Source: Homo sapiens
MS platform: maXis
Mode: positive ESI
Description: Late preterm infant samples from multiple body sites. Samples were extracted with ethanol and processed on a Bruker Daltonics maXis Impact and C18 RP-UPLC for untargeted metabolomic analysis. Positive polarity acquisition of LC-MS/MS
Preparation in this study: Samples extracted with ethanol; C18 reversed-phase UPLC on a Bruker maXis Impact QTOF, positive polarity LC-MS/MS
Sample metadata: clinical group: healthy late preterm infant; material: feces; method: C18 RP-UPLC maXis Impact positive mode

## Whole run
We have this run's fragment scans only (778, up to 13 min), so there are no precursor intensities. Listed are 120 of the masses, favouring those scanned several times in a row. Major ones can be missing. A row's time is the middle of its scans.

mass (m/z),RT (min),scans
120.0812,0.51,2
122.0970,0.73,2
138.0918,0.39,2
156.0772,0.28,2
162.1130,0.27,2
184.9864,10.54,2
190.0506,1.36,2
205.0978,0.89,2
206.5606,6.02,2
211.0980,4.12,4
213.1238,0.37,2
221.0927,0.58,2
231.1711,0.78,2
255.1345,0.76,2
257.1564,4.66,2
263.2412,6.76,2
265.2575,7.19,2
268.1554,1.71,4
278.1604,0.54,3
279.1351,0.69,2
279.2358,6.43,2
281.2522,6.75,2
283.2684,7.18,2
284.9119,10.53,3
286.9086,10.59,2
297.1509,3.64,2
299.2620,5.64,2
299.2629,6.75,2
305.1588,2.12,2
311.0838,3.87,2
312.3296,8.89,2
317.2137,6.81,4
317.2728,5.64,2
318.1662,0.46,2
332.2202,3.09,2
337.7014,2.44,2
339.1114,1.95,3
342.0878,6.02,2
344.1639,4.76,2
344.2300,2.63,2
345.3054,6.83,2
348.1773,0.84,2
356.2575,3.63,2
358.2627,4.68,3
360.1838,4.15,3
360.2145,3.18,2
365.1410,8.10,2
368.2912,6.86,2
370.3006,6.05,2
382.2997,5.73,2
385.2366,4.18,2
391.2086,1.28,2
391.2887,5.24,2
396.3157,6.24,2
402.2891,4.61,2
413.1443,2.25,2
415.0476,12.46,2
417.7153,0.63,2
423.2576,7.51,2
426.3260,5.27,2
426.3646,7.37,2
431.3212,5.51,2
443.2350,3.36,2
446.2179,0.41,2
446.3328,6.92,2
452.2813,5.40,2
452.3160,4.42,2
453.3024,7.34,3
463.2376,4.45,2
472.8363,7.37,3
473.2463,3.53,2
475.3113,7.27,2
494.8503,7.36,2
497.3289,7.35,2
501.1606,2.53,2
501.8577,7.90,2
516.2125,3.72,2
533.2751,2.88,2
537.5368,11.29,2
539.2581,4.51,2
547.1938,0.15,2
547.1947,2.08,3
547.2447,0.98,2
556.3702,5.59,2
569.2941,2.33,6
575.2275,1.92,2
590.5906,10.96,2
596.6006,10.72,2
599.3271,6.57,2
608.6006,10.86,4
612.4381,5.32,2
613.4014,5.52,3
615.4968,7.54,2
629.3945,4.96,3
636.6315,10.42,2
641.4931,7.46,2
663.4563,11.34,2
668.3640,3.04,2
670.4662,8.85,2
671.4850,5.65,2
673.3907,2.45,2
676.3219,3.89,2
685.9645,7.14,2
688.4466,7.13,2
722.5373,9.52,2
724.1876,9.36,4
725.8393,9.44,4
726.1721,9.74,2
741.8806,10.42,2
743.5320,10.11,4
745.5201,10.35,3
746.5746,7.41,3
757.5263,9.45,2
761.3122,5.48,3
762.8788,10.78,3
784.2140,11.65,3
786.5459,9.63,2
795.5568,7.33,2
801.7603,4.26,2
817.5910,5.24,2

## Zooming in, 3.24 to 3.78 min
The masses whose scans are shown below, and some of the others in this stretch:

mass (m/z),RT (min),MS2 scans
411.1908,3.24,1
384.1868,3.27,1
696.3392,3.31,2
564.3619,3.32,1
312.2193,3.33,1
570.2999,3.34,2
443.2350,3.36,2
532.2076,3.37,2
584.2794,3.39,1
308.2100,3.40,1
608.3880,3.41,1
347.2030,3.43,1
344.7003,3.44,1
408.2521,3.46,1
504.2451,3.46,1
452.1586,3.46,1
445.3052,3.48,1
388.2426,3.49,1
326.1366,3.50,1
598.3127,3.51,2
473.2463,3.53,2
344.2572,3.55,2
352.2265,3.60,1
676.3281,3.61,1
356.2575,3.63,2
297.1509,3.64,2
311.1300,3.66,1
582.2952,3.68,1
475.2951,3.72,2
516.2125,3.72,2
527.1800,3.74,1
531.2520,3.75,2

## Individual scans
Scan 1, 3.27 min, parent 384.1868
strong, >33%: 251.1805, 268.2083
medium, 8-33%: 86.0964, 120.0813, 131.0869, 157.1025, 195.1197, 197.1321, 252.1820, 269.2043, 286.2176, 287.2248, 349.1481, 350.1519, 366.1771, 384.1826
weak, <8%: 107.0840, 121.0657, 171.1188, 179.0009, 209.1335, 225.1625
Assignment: Tentative composition C19H30NO5S+.

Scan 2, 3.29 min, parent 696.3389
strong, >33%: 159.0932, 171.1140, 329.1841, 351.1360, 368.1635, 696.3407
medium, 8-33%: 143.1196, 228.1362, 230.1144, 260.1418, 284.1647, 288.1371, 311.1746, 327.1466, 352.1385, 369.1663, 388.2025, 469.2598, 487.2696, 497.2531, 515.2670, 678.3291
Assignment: Tentatively CC(NC(=O)C(N)C(C)C)C(=O)NCC(=O)NC(C(=O)NC(Cc1c[nH]c2ccccc12)C(=O)NC(Cc1ccc(O)cc1)C(=O)O)C(C)O or a related isomer (C34H45N7O9, [M+H]+). Confidence 0.52. Class: Polypeptides.
Ranked candidates for C34H45N7O9 [M+H]+: CC(NC(=O)C(N)C(C)C)C(=O)NCC(=O)NC(C(=O)NC(Cc1c[nH]c2ccccc12)C(=O)NC(Cc1ccc(O)cc1)C(=O)O)C(C)O, p=41%; not listed, p=59%
Annotated peaks: 143.1196 C7H15N2O+; 159.0932 C10H11N2+; 171.1140 C8H15N2O2+; 228.1362 C10H18N3O3+; 260.1418 C14H18N3O2+; 288.1371 C15H18N3O3+; 678.3291 C34H44N7O8+ (H2O lost); 696.3407 precursor

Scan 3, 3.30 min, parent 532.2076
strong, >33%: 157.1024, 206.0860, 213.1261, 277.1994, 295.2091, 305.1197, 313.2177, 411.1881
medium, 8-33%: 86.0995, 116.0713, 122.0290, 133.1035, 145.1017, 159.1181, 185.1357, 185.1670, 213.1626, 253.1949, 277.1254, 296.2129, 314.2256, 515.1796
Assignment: Mass differences fit NH3 to 515.1796. Low-mass fragments fit 159.1181 C12H15+, 157.1024 C12H13+, 145.1017 C11H13+, 116.0713 C5H10NO2+.

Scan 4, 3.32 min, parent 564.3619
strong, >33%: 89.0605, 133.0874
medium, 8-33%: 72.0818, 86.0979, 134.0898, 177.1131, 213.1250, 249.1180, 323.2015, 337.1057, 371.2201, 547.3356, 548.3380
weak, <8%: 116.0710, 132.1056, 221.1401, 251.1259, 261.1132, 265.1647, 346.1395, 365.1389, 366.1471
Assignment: [M+NH4]+ of C24H50O13, probably dodecaethylene glycol, OCCOCCOCCOCCOCCOCCOCCOCCOCCOCCOCCOCCO. Confidence 0.78. Class: Organooxygen compounds.
Ranked candidates for C24H50O13 [M+NH4]+: dodecaethylene glycol, OCCOCCOCCOCCOCCOCCOCCOCCOCCOCCOCCOCCO, p=78%; COC(COCCOCCOCCOCCOCCOCCOCCOCCOCCOCCO)OC, p=11%; OCCOCCOCCOCCOCCOCCCCOCCOCCOCCOCCOCCOO, p=4%; not listed, p=7%
Annotated peaks: 89.0605 C4H9O2+ from *CCOCCO; 133.0874 C6H13O3+ from *CCOCCOCCO; 177.1131 C8H17O4+ from *CCOCCOCCOCCO; 221.1401 C10H21O5+ from *CCOCCOCCOCCOCCO; 261.1132 C15H17O4+; 265.1647 C12H25O6+ from *CCOCCOCCOCCOCCOCCO; 547.3356 C24H51O13+ (NH3 lost)

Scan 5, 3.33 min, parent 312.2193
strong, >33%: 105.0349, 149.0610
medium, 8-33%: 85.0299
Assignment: Tentative composition C17H30NO4+. Confidence 0.76.
Annotated peaks: 85.0299 C4H5O2+; 105.0349 C7H5O+; 149.0610 C9H9O2+

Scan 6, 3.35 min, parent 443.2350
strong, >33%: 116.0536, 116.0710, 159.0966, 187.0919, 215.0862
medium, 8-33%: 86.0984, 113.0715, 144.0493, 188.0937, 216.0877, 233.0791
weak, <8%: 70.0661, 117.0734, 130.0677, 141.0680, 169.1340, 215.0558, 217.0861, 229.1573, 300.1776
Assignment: Low-mass fragments fit 116.0710 C5H10NO2+, 113.0715 C5H9N2O+, 70.0661 C4H8N+.

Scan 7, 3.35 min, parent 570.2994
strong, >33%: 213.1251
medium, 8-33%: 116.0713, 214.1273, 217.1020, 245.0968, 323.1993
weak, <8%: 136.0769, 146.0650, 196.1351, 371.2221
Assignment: Likely formula C26H43N5O7S ([M+H]+, ion C26H44N5O7S+). Confidence 0.80. Class: Polypeptides.
Annotated peaks: 116.0713 C5H10NO2+; 136.0769 C8H10NO+; 146.0650 C6H12NOS+; 196.1351 C11H18NO2+; 213.1251 C10H17N2O3+

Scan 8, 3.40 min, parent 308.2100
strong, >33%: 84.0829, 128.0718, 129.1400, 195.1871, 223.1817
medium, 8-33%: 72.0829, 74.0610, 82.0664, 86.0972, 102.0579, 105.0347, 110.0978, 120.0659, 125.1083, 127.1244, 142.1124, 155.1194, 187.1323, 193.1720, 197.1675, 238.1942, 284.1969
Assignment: Formula candidates: C15H26N5O2+ 0.16. Low-mass fragments fit 129.1400 C7H17N2+, 127.1244 C7H15N2+, 125.1083 C7H13N2+, 110.0978 C7H12N+, 86.0972 C5H12N+, 82.0664 C5H8N+, 74.0610 C3H8NO+.

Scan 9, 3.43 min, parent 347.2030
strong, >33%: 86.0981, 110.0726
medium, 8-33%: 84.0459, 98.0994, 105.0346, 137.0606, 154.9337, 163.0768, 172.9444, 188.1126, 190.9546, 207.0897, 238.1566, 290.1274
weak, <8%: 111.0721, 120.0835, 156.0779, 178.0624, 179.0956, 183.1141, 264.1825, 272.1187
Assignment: Low-mass fragments fit 86.0981 C5H12N+, 84.0459 C4H6NO+.

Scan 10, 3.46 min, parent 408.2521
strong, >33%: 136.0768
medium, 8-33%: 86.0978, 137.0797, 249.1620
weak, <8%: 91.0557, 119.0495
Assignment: Tentatively Tyr-Leu-Ile, CCC(C)C(NC(=O)C(CC(C)C)NC(=O)C(N)Cc1ccc(O)cc1)C(=O)O or a related isomer (C21H33N3O5, [M+H]+). Confidence 0.52.
Ranked candidates for C21H33N3O5 [M+H]+: Tyr-Leu-Leu, CC(C)CC(NC(=O)C(CC(C)C)NC(=O)C(N)Cc1ccc(O)cc1)C(=O)O, p=4%; Tyr-Leu-Ile, CCC(C)C(NC(=O)C(CC(C)C)NC(=O)C(N)Cc1ccc(O)cc1)C(=O)O, p=4%; Neurotensin 11-13, CCC(C)C(NC(=O)C(N)Cc1ccc(O)cc1)C(=O)NC(CC(C)C)C(=O)O, p=3%; Leu-Tyr-Ile, CCC(C)C(NC(=O)C(Cc1ccc(O)cc1)NC(=O)C(N)CC(C)C)C(=O)O, p=3%; not listed, p=86%
Annotated peaks: 86.0978 C5H12N+; 91.0557 C7H7+; 119.0495 C8H7O+; 136.0768 C8H10NO+; 249.1620 C14H21N2O2+

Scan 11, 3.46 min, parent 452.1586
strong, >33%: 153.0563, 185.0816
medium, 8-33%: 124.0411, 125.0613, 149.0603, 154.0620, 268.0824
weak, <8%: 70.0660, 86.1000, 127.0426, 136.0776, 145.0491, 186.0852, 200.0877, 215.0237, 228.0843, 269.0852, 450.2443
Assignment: Likely formula C21H25NO10 ([M+H]+, ion C21H26NO10+). Confidence 0.88.
Ranked candidates for C21H25NO10 [M+H]+: COc1cc(OC2OC(COC(=O)c3cccnc3)C(O)C(O)C2O)cc(OC)c1OC (in silico), p=22%; not listed, p=78%
Annotated peaks: 70.0660 C4H8N+; 124.0411 C6H6NO2+; 125.0613 C7H9O2+; 136.0776 C8H10NO+; 145.0491 C6H9O4+; 149.0603 C9H9O2+; 153.0563 C8H9O3+; 185.0816 C9H13O4+; 268.0824 C12H14NO6+

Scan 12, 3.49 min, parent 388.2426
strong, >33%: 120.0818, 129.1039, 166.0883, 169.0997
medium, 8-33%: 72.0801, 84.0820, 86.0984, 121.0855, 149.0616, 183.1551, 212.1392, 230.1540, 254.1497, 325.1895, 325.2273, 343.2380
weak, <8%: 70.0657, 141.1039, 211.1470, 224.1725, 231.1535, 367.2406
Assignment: Low-mass fragments fit 141.1039 C7H13N2O+, 129.1039 C6H13N2O+, 120.0818 C8H10N+, 84.0820 C5H10N+, 72.0801 C4H10N+, 70.0657 C4H8N+.

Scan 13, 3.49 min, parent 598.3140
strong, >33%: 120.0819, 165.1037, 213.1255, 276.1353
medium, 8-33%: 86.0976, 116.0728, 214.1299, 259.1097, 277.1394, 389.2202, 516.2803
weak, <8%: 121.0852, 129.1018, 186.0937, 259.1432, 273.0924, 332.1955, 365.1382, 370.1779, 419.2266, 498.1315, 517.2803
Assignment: Low-mass fragments fit 120.0819 C8H10N+, 86.0976 C5H12N+.

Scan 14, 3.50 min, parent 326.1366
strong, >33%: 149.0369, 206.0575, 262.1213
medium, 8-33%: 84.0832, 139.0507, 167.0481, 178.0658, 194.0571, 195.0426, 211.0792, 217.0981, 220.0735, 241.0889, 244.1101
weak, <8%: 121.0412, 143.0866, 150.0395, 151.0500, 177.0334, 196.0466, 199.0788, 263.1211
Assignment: Mass differences fit CH2O2 + H2O to 262.1213. Low-mass fragments fit 143.0866 C11H11+.

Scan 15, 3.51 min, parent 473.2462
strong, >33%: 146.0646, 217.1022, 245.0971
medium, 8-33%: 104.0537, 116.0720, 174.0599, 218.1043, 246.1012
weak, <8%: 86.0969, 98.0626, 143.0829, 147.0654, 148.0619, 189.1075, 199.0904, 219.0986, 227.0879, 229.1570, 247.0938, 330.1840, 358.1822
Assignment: Likely formula C21H36N4O6S ([M+H]+, ion C21H37N4O6S+). Confidence 0.97.
Ranked candidates for C21H36N4O6S [M+H]+: CCC(C)C(NC(=O)C(C)NC(=O)C(CCSC)NC(C)=O)C(=O)N1CCCC1C(=O)O (in silico), p=9%; CSCCC(NC(C)=O)C(=O)NC(C)C(=O)NC(CC(C)C)C(=O)N1CCCC1C(=O)O (in silico), p=5%; not listed, p=86%
Annotated peaks: 86.0969 C5H12N+; 104.0537 C4H10NS+; 116.0720 C5H10NO2+; 143.0829 C6H11N2O2+; 146.0646 C6H12NOS+; 148.0619 C5H10NO4+; 174.0599 C7H12NO2S+; 189.1075 C8H17N2OS+; 199.0904 C9H15N2OS+; 219.0986 C8H15N2O5+; 229.1570 C11H21N2O3+; 247.0938 C9H15N2O6+; 358.1822 C16H28N3O4S+

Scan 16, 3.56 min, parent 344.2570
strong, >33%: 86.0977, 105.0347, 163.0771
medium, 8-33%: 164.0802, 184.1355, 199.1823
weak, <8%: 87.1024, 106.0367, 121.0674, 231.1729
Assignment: Likely formula C17H33N3O4 ([M+H]+, ion C17H34N3O4+). Confidence 0.99.
Ranked candidates for C17H33N3O4 [M+H]+: Leu-Leu-Val, CC(C)CC(N)C(=O)NC(CC(C)C)C(=O)NC(C(=O)O)C(C)C, p=6%; Ile-Leu-Val, CCC(C)C(N)C(=O)NC(CC(C)C)C(=O)NC(C(=O)O)C(C)C, p=3%; Leu-Ile-Val, CCC(C)C(NC(=O)C(N)CC(C)C)C(=O)NC(C(=O)O)C(C)C, p=3%; not listed, p=88%
Annotated peaks: 86.0977 C5H12N+; 105.0347 C7H5O+; 163.0771 C10H11O2+; 184.1355 C10H18NO2+; 199.1823 C11H23N2O+; 231.1729 C11H23N2O3+

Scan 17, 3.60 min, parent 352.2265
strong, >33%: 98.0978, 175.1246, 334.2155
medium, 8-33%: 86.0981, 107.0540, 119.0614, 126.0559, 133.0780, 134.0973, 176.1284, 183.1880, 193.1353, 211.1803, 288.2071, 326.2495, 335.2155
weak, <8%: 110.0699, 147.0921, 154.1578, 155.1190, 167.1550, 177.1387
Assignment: Likely formula C18H29N3O4 ([M+H]+, ion C18H30N3O4+). Confidence 0.76. Class: Carboxylic acids and derivatives. A better scan would help confirm this.
Annotated peaks: 86.0981 C5H12N+; 98.0978 C6H12N+; 119.0614 C7H7N2+; 126.0559 C6H8NO2+; 133.0780 C8H9N2+; 134.0973 C9H12N+; 147.0921 C9H11N2+; 155.1190 C8H15N2O+; 167.1550 C10H19N2+; 175.1246 C11H15N2+; 177.1387 C11H17N2+; 183.1880 C11H23N2+; 193.1353 C11H17N2O+; 211.1803 C12H23N2O+; 288.2071 C17H26N3O+ (CH2O2 + H2O lost); 334.2155 C18H28N3O3+ (H2O lost)

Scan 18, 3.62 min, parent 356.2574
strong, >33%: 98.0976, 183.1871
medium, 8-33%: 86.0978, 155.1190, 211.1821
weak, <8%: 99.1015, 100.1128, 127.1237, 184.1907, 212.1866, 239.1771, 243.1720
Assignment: Tentative composition C18H34N3O4+. Confidence 0.70.
Annotated peaks: 86.0978 C5H12N+; 98.0976 C6H12N+; 100.1128 C6H14N+; 127.1237 C7H15N2+; 155.1190 C8H15N2O+; 183.1871 C11H23N2+; 211.1821 C12H23N2O+; 239.1771 C13H23N2O2+; 243.1720 C12H23N2O3+

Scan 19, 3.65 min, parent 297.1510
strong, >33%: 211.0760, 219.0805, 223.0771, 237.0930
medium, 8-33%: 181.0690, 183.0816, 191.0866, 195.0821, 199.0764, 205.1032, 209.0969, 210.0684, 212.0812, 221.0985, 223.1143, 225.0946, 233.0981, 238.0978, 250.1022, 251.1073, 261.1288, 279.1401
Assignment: The ion is C19H21O3+. Confidence 1.00.
Annotated peaks: 183.0816 C13H11O+; 191.0866 C15H11+; 195.0821 C14H11O+; 199.0764 C13H11O2+ (C6H10O lost); 205.1032 C16H13+ (C3H8O3 lost); 209.0969 C15H13O+ (C4H8O2 lost); 211.0760 C14H11O2+ (C5H10O lost); 219.0805 C16H11O+; 221.0985 C16H13O+ (C3H8O2 lost); 223.0771 C15H11O2+ (C4H10O lost); 223.1143 C16H15O+ (C3H6O2 lost); 233.0981 C17H13O+; 237.0930 C16H13O2+ (C3H8O lost); 251.1073 C17H15O2+ (C2H6O lost); 261.1288 C19H17O+ (2 H2O lost); 279.1401 C19H19O2+ (H2O lost)

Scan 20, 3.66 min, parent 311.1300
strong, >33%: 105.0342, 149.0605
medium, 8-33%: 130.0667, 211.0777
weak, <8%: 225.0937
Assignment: Tentative composition C19H19O4+. Confidence 0.89.
Annotated peaks: 105.0342 C7H5O+; 149.0605 C9H9O2+; 211.0777 C14H11O2+; 225.0937 C15H13O2+ (C4H6O2 lost)

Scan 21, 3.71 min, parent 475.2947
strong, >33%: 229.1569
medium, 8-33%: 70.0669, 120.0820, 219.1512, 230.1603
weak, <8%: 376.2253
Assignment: Likely formula C25H38N4O5 ([M+H]+, ion C25H39N4O5+). Confidence 0.99.
Ranked candidates for C25H38N4O5 [M+H]+: CCC(C)C(NC(=O)C1CCCN1C(=O)C(Cc1ccccc1)NC(=O)C(N)C(C)C)C(=O)O (in silico), p=12%; CC(C)CC(NC(=O)C1CCCN1C(=O)C(Cc1ccccc1)NC(=O)C(N)C(C)C)C(=O)O (in silico), p=5%; not listed, p=83%
Annotated peaks: 70.0669 C4H8N+; 120.0820 C8H10N+; 219.1512 C13H19N2O+; 229.1569 C11H21N2O3+; 376.2253 C20H30N3O4+ (C5H9NO lost)

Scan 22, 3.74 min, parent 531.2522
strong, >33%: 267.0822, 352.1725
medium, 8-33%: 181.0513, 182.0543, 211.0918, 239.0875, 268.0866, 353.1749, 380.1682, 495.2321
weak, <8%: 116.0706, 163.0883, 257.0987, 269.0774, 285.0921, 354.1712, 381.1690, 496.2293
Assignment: Mass differences fit 2 H2O to 495.2321. Low-mass fragments fit 116.0706 C5H10NO2+.

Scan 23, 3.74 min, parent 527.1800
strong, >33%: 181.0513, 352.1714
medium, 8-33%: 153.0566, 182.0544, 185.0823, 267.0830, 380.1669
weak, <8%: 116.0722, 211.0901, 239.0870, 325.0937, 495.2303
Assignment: Likely formula C24H30O13 ([M+H]+, ion C24H31O13+). Confidence 0.79.
Ranked candidates for C24H30O13 [M+H]+: COc1cc(C(=O)OCC2OC(Oc3cc(OC)c(OC)c(OC)c3)C(O)C(O)C2O)cc(OC)c1O, p=23%; COc1cc(OC)c(OC2OC(COC(=O)c3cc(OC)c(O)c(OC)c3)C(O)C(O)C2O)c(OC)c1 (in silico), p=3%; not listed, p=74%
Annotated peaks: 153.0566 C8H9O3+; 181.0513 C9H9O4+; 185.0823 C9H13O4+; 239.0870 C19H11+; 267.0830 C20H11O+; 325.0937 C15H17O8+

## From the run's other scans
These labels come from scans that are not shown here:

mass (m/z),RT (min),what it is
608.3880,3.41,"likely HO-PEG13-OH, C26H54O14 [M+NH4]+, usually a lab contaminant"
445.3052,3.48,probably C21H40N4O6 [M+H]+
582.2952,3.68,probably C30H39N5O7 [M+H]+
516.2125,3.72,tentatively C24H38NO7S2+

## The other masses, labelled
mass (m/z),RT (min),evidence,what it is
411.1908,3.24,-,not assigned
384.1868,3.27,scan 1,tentatively C19H30NO5S+
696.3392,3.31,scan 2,"tentatively CC(NC(=O)C(N)C(C)C)C(=O)NCC(=O)NC(C(=O)NC(Cc1c[nH]c2ccccc12)C(=O)NC(Cc1ccc(O)cc1)C(=O)O)C(C)O or an isomer, C34H45N7O9 [M+H]+"
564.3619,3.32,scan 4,"likely dodecaethylene glycol, C24H50O13 [M+NH4]+, usually a lab contaminant"
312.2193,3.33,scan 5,tentatively C17H30NO4+
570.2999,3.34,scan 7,probably C26H43N5O7S [M+H]+
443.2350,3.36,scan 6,not assigned
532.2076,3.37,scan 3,not assigned
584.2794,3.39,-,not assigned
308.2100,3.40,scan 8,not assigned
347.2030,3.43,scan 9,not assigned
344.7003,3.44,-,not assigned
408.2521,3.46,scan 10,"tentatively Tyr-Leu-Ile or an isomer, C21H33N3O5 [M+H]+"
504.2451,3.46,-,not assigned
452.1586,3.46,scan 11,probably C21H25NO10 [M+H]+
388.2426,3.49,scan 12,not assigned
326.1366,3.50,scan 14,not assigned
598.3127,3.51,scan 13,not assigned
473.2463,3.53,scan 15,probably C21H36N4O6S [M+H]+
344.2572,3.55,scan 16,probably C17H33N3O4 [M+H]+
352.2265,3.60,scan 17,probably C18H29N3O4 [M+H]+
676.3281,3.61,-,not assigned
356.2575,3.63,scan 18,tentatively C18H34N3O4+
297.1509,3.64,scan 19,C19H21O3+
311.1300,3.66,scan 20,tentatively C19H19O4+
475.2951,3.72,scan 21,probably C25H38N4O5 [M+H]+
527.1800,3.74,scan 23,probably C24H30O13 [M+H]+
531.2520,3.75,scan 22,not assigned